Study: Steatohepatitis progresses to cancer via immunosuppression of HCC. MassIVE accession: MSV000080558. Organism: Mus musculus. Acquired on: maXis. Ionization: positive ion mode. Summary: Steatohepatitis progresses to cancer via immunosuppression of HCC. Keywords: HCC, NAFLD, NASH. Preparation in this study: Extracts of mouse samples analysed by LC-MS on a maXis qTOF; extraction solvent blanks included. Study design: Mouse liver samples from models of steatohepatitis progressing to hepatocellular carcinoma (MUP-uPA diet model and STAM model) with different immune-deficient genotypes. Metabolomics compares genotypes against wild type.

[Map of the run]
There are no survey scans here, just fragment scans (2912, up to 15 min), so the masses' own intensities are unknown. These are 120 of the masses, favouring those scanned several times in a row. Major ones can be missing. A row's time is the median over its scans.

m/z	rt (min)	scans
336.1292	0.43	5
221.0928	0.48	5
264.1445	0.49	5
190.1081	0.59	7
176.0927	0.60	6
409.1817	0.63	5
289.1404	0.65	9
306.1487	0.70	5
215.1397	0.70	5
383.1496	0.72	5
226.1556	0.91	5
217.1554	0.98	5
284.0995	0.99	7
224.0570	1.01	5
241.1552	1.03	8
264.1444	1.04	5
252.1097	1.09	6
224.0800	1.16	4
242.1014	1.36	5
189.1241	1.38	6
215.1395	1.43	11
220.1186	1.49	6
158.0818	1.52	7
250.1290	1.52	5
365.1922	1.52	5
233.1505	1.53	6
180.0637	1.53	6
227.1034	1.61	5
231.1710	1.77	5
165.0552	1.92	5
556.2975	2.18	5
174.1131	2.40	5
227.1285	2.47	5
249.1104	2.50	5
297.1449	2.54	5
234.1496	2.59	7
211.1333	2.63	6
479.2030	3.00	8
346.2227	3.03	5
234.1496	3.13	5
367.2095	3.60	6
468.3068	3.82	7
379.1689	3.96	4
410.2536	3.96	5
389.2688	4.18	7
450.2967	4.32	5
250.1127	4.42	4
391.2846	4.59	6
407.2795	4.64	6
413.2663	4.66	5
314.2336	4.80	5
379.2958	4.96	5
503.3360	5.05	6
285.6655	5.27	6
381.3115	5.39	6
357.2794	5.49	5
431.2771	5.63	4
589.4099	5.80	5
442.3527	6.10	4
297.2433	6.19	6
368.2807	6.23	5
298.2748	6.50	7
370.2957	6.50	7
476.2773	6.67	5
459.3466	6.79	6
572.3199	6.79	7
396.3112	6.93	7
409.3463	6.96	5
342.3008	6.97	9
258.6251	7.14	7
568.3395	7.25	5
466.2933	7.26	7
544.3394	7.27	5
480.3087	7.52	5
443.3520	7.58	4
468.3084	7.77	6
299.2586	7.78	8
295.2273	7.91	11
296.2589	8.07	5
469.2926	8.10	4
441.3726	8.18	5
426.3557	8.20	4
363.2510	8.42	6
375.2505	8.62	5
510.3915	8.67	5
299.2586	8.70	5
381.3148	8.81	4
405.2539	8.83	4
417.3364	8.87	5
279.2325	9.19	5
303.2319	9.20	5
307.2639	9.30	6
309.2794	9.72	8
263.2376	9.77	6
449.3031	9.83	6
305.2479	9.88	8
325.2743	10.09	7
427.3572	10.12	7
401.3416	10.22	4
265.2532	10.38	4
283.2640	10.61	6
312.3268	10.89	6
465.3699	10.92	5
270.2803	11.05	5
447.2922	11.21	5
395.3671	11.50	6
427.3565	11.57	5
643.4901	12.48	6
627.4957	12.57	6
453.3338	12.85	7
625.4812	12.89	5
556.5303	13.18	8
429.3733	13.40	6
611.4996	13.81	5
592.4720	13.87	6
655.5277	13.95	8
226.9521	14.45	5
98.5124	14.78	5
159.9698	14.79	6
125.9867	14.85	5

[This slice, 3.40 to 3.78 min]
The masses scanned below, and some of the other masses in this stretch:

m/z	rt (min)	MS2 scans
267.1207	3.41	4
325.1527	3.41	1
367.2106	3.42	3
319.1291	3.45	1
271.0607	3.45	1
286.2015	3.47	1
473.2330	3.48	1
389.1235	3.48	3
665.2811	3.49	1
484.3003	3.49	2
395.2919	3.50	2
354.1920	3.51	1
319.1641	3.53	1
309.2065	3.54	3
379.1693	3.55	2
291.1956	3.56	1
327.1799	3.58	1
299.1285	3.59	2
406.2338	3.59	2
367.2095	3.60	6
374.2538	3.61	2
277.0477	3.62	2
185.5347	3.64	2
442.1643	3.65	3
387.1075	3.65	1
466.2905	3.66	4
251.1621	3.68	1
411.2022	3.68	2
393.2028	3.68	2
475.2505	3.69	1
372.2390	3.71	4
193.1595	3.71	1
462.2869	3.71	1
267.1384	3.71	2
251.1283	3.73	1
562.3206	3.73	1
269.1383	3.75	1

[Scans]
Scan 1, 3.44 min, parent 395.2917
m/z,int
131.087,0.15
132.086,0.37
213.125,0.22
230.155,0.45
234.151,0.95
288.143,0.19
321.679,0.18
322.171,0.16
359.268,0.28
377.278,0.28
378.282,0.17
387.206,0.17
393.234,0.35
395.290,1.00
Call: Best ion formula, uncertain: C22H39N2O4+. A better scan would help confirm this. Some main peaks are unassigned, so the spectrum may be mixed.

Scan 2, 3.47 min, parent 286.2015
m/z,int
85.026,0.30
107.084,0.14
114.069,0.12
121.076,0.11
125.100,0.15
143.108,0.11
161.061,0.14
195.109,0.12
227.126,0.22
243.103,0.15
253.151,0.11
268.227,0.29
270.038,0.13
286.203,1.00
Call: Best ion formula, uncertain: C15H28NO4+.

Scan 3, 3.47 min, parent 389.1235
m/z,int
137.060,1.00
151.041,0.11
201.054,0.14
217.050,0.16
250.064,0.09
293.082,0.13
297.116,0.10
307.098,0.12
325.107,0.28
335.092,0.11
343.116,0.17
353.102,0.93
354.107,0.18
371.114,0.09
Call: Likely formula C20H20O8 ([M+H]+, ion C20H21O8+).
Chance of each structure for C20H20O8 [M+H]+: COc1cc(C2OC(O)C3C(c4ccc(O)c(OC)c4)OC(=O)C23)ccc1O 0.18 | COc1cc(C2C(C(=O)O)C(C(=O)O)C2c2ccc(O)c(OC)c2)ccc1O 0.06 | COc1cc(C2Oc3c(OC)cc(C=CC(=O)O)cc3C2C(O)O)ccc1O 0.03 | COc1cc(C=C(C(=O)O)C(Cc2ccc(O)c(OC)c2)C(=O)O)ccc1O (in silico) 0.03 | none of these 0.70
Peaks: 137.060 C8H9O2+ | 201.054 C12H9O3+ | 217.050 C12H9O4+ | 293.082 C18H13O4+ | 307.098 C19H15O4+ | 325.107 C19H17O5+ (CH2O2 + H2O lost) | 335.092 C20H15O5+ (3 H2O lost) | 343.116 C19H19O6+ (CH2O2 lost) | 353.102 C20H17O6+ (2 H2O lost) | 371.114 C20H19O7+ (H2O lost)

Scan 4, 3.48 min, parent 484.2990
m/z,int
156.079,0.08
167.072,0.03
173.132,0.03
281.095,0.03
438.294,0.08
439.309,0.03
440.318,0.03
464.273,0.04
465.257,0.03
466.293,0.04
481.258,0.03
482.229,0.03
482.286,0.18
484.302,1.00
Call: Mass differences fit CH2O2 to 438.294.

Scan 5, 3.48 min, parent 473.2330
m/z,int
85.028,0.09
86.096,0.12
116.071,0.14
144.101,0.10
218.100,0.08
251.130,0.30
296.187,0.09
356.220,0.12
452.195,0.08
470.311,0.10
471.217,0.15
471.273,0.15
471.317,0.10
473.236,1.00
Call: By mass alone: 116.071 C5H10NO2+, 86.096 C5H12N+, 85.028 C4H5O2+.

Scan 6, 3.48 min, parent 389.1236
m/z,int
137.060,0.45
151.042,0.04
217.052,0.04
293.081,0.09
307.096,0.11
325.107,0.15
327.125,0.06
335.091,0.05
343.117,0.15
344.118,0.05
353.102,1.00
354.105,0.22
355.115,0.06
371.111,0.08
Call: Likely formula C20H20O8 ([M+H]+, ion C20H21O8+).
Chance of each structure for C20H20O8 [M+H]+: COc1cc(C2OC(O)C3C(c4ccc(O)c(OC)c4)OC(=O)C23)ccc1O 0.18 | COc1cc(C2C(C(=O)O)C(C(=O)O)C2c2ccc(O)c(OC)c2)ccc1O 0.06 | COc1cc(C2Oc3c(OC)cc(C=CC(=O)O)cc3C2C(O)O)ccc1O 0.03 | COc1cc(C=C(C(=O)O)C(Cc2ccc(O)c(OC)c2)C(=O)O)ccc1O (in silico) 0.03 | none of these 0.70
Peaks: 137.060 C8H9O2+ | 293.081 C18H13O4+ | 307.096 C19H15O4+ | 325.107 C19H17O5+ (CH2O2 + H2O lost) | 327.125 C19H19O5+ (CH2O3 lost) | 335.091 C20H15O5+ (3 H2O lost) | 343.117 C19H19O6+ (CH2O2 lost) | 353.102 C20H17O6+ (2 H2O lost) | 371.111 C20H19O7+ (H2O lost)

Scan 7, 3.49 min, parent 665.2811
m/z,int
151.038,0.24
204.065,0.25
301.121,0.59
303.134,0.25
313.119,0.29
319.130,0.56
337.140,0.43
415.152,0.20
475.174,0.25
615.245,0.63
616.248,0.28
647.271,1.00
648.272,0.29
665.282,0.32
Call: Best ion formula, uncertain: C34H41N4O10+.
Peaks: 151.038 C6H5N3O2+• | 204.065 C11H10NO3+ | 303.134 C16H19N2O4+ | 313.119 C17H17N2O4+ | 319.130 C16H19N2O5+ | 337.140 C16H21N2O6+ | 615.245 C33H35N4O8+ | 647.271 C34H39N4O9+ (H2O lost) | 665.282 C34H41N4O10+ precursor

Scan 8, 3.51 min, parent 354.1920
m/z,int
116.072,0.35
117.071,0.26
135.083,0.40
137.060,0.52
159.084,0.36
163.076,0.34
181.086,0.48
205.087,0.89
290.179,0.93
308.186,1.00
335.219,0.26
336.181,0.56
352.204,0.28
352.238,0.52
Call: Likely formula C18H27NO6 ([M+H]+, ion C18H28NO6+).

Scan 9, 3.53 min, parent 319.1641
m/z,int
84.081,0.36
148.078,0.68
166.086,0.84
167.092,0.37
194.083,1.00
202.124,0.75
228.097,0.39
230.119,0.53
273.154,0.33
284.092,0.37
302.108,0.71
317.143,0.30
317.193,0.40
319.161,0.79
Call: By mass alone: 84.081 C5H10N+. Formula candidates: C17H23N2O4+ 0.20.

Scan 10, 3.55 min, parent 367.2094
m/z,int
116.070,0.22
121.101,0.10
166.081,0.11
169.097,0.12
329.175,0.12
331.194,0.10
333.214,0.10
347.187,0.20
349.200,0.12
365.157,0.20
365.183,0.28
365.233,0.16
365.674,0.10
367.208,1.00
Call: Mass differences fit H2O to 349.200. By mass alone: 121.101 C9H13+, 116.070 C5H10NO2+.

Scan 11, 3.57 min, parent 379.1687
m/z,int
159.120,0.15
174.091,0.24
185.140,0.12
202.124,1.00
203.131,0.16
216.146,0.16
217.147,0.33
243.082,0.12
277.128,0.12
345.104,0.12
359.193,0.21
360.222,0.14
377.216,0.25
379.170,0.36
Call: Best ion formula, uncertain: C19H27N2O4S+. This ion alone may not settle the call.
Peaks: 159.120 C9H19S+ | 174.091 C11H12NO+ | 202.124 C13H16NO+ | 203.131 C13H17NO+• | 217.147 C14H19NO+• | 243.082 C10H15N2O3S+ | 277.128 C16H21O2S+ | 379.170 C19H27N2O4S+ precursor

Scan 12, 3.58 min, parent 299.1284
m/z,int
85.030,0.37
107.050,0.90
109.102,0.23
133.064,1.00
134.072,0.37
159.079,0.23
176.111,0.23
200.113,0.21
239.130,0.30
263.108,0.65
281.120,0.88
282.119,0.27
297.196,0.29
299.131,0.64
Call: [M+H]+ of C18H18O4; best candidate, uncertain: Enterolactone, O=C1OCC(Cc2cccc(O)c2)C1Cc1cccc(O)c1.
Chance of each structure for C18H18O4 [M+H]+: Enterolactone, O=C1OCC(Cc2cccc(O)c2)C1Cc1cccc(O)c1 0.57 | 3,4-bis[(4-hydroxyphenyl)methyl]oxolan-2-one, O=C1OCC(Cc2ccc(O)cc2)C1Cc1ccc(O)cc1 0.04 | none of these 0.39
Peaks: 107.050 C7H7O+ | 109.102 C8H13+ | 133.064 C9H9O+ | 134.072 C9H10O+• | 263.108 C18H15O2+ (2 H2O lost) | 281.120 C18H17O3+ (H2O lost) | 299.131 C18H19O4+ precursor

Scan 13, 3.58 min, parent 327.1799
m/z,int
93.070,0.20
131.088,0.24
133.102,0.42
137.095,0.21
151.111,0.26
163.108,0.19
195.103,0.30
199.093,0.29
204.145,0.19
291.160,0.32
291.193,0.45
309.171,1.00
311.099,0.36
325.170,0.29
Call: Mass differences fit H2O to 309.171, 2 H2O to 291.160. By mass alone: 133.102 C10H13+, 93.070 C7H9+.

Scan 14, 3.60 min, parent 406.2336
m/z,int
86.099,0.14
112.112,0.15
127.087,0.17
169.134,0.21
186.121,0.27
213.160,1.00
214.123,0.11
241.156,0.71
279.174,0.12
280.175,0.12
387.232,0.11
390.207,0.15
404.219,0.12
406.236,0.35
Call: Likely formula C21H31N3O5 ([M+H]+, ion C21H32N3O5+).
Peaks: 112.112 C7H14N+ | 127.087 C6H11N2O+ | 169.134 C9H17N2O+ | 213.160 C11H21N2O2+ | 214.123 C14H16NO+ | 241.156 C12H21N2O3+ | 279.174 C20H23O+ | 406.236 C21H32N3O5+ precursor

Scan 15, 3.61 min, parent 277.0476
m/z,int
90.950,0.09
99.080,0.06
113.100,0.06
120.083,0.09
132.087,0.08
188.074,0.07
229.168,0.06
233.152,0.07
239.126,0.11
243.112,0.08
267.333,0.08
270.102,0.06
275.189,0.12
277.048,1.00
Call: Composition C15H10NaO4+; not identified further. This ion alone may not settle the call.

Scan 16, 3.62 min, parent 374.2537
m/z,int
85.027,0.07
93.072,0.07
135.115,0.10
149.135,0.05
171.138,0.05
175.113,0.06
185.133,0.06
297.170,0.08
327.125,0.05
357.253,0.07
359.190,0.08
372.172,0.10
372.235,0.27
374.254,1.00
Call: Not annotated.

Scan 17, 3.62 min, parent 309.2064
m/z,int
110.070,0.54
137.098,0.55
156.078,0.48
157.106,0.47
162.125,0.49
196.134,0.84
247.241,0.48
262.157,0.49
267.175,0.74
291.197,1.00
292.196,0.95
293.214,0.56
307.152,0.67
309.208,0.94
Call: Best ion formula, uncertain: C18H29O4+. Some main peaks are unassigned, so the spectrum may be mixed.

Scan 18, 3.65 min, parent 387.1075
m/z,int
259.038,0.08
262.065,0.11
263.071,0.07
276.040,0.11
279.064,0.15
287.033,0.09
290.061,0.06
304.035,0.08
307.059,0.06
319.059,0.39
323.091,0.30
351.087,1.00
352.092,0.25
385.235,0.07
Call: Likely formula C20H18O8 ([M+H]+, ion C20H19O8+).
Chance of each structure for C20H18O8 [M+H]+: Diferulic acid, COc1cc(C=CC(=O)O)cc(-c2cc(C=CC(=O)O)cc(OC)c2O)c1O 0.12 | DCA-CC, COc1cc(C2Oc3c(OC)cc(C=CC(=O)O)cc3C2C(=O)O)ccc1O 0.07 | COc1cc(C=CC(=O)O)cc(-c2c(C=CC(=O)O)ccc(O)c2OC)c1O 0.05 | COc1cc(C=C(C(=O)O)c2c(C=CC(=O)O)ccc(OC)c2O)ccc1O 0.03 | none of these 0.73
Peaks: 262.065 C17H10O3+• | 263.071 C17H11O3+ | 279.064 C17H11O4+ | 307.059 C18H11O5+ | 319.059 C19H11O5+ | 323.091 C19H15O5+ (CH2O2 + H2O lost) | 351.087 C20H15O6+ (2 H2O lost)

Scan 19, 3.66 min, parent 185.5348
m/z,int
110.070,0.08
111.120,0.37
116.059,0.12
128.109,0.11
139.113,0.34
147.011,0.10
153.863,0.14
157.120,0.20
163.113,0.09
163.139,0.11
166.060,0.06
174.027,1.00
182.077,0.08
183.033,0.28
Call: No confident match or formula.

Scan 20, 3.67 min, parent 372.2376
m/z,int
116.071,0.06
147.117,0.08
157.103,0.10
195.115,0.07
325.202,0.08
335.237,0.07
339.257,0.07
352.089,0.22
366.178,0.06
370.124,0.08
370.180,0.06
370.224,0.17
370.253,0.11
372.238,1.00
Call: By mass alone: 147.117 C11H15+, 116.071 C5H10NO2+.

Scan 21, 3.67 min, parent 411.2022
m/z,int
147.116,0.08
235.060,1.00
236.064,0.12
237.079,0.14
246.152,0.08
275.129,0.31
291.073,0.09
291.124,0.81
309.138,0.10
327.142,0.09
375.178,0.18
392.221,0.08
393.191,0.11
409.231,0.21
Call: Best ion formula, uncertain: C21H31O8+. A better scan would help confirm this.
Peaks: 147.116 C11H15+ | 235.060 C12H11O5+ | 275.129 C16H19O4+ | 291.124 C16H19O5+ | 327.142 C16H23O7+ (C5H8O lost) | 375.178 C21H27O6+ (2 H2O lost) | 393.191 C21H29O7+ (H2O lost)

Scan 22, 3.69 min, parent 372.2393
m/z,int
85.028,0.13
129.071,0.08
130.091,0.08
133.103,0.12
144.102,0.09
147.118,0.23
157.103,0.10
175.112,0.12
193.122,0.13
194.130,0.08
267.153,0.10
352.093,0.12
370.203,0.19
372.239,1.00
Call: Lipid: CAR 12:2;O2 (C19H33NO6, [M+H]+). The places of the oxygens and of any double bond are not determined.
Peaks: 85.028 C4H5O2+ | 129.071 C10H9+ | 144.102 C7H14NO2+ | 147.118 C11H15+ | 157.103 C12H13+ | 175.112 C12H15O+ | 193.122 C12H17O2+ | 194.130 C12H18O2+• | 372.239 C19H34NO6+ precursor

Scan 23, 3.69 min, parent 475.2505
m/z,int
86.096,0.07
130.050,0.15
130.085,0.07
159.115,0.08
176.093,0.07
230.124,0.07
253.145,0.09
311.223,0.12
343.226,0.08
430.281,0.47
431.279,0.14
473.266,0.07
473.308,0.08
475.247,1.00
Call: By mass alone: 130.050 C5H8NO3+, 86.096 C5H12N+.

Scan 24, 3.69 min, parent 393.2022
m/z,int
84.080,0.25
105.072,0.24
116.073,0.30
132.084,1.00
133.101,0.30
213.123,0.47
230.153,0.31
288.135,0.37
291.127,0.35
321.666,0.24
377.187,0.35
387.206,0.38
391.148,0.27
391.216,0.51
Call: By mass alone: 133.101 C10H13+, 84.080 C5H10N+.

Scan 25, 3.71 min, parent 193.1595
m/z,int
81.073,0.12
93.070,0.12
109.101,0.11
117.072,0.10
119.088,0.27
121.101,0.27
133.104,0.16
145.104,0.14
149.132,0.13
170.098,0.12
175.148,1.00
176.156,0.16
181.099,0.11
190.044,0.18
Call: Likely formula C13H20O ([M+H]+, ion C13H21O+).
Chance of each structure for C13H20O [M+H]+: Isospirene, CC1=CCC(C)C(C)C12C=CC(C)O2 0.12 | 1-methyl-6-propan-2-yl-1,2,3,3a,5,7a-hexahydroinden-4-one, CC(C)C1=CC2C(C)CCC2C(=O)C1 0.08 | 1,4,4,7a-tetramethyl-2,4,5,7a-tetrahydro-1H-inden-2-ol, CC1C(O)C=C2C(C)(C)CC=CC21C 0.07 | none of these 0.73
Peaks: 93.070 C7H9+ | 109.101 C8H13+ (C5H8O lost) | 121.101 C9H13+ (C4H8O lost) | 149.132 C11H17+ (C2H4O lost) | 175.148 C13H19+ (H2O lost) | 176.156 C13H20+•

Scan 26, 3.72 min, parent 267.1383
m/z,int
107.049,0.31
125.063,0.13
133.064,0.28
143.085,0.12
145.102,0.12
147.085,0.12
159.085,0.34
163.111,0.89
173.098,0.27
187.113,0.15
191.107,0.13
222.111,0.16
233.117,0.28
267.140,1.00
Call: Best ion formula, uncertain: C18H19O2+.
Chance of each structure for C18H18O2 [M+H]+: Anolignan B, C=C(Cc1ccc(O)cc1)C(=C)Cc1ccc(O)cc1 0.07 | Indenestrol, CCC1=C(c2ccc(O)cc2)C(C)c2cc(O)ccc21 0.03 | none of these 0.90
Peaks: 107.049 C7H7O+ | 133.064 C9H9O+ | 143.085 C11H11+ | 145.102 C11H13+ | 163.111 C11H15O+ | 173.098 C12H13O+ (C6H6O lost) | 187.113 C13H15O+ (C5H4O lost) | 191.107 C12H15O2+ (C6H4 lost) | 267.140 C18H19O2+ precursor

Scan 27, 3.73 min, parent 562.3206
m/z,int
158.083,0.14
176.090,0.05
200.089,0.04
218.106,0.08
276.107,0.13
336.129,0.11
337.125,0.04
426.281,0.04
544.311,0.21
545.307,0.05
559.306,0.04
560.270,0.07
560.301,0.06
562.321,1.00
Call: Mass differences fit H2O to 544.311.

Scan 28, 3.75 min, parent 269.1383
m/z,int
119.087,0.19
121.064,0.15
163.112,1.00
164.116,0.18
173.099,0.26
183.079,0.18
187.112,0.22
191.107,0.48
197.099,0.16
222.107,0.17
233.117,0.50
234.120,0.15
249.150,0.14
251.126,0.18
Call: Likely formula C14H20O5 ([M+H]+, ion C14H21O5+).
Chance of each structure for C14H20O5 [M+H]+: CC1CCC2CC(=O)OC3OC4(C)CCC1C23OO4 0.10 | none of these 0.90
Peaks: 119.087 C9H11+ | 121.064 C8H9O+ | 163.112 C11H15O+ | 187.112 C13H15O+ | 191.107 C12H15O2+ (C2H6O3 lost) | 233.117 C14H17O3+ (2 H2O lost)

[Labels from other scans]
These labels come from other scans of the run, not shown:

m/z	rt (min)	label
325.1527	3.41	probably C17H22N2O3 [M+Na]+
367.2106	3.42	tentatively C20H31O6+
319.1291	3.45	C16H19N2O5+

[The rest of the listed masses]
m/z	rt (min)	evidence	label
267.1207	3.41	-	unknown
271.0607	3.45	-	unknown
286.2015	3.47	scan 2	tentatively C15H28NO4+
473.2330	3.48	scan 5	unknown
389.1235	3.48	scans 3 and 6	probably C20H20O8 [M+H]+
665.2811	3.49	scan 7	tentatively C34H41N4O10+
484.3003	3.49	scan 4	unknown
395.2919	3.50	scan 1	tentatively C22H39N2O4+ (the spectrum may be mixed)
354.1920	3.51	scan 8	probably C18H27NO6 [M+H]+
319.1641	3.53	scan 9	unknown
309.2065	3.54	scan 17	tentatively C18H29O4+ (the spectrum may be mixed)
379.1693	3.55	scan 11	tentatively C19H27N2O4S+
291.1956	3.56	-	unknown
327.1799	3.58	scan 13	unknown
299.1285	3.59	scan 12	tentatively Enterolactone, C18H18O4 [M+H]+
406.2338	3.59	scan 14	probably C21H31N3O5 [M+H]+
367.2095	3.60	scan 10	unknown
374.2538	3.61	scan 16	unknown
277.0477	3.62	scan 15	probably C15H10NaO4+
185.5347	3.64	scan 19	unknown
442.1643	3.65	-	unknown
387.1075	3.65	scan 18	probably C20H18O8 [M+H]+
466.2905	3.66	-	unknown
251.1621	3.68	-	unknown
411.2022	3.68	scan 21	tentatively C21H31O8+
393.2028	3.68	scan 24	unknown
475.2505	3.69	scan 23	unknown
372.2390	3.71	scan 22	CAR 12:2;O2, C19H33NO6 [M+H]+
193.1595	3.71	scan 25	probably C13H20O [M+H]+
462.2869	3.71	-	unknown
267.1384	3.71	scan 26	tentatively C18H19O2+
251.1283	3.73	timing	probably [M+H-H2O]+ of the molecule that gives 269.1383 (C14H20O5)
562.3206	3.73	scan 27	unknown
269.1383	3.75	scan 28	probably C14H20O5 [M+H]+

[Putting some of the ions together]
- At 3.75 min, 2 masses probably come from one molecule, C14H20O5: 269.1383 [M+H]+ and 251.1283 [M+H-H2O]+.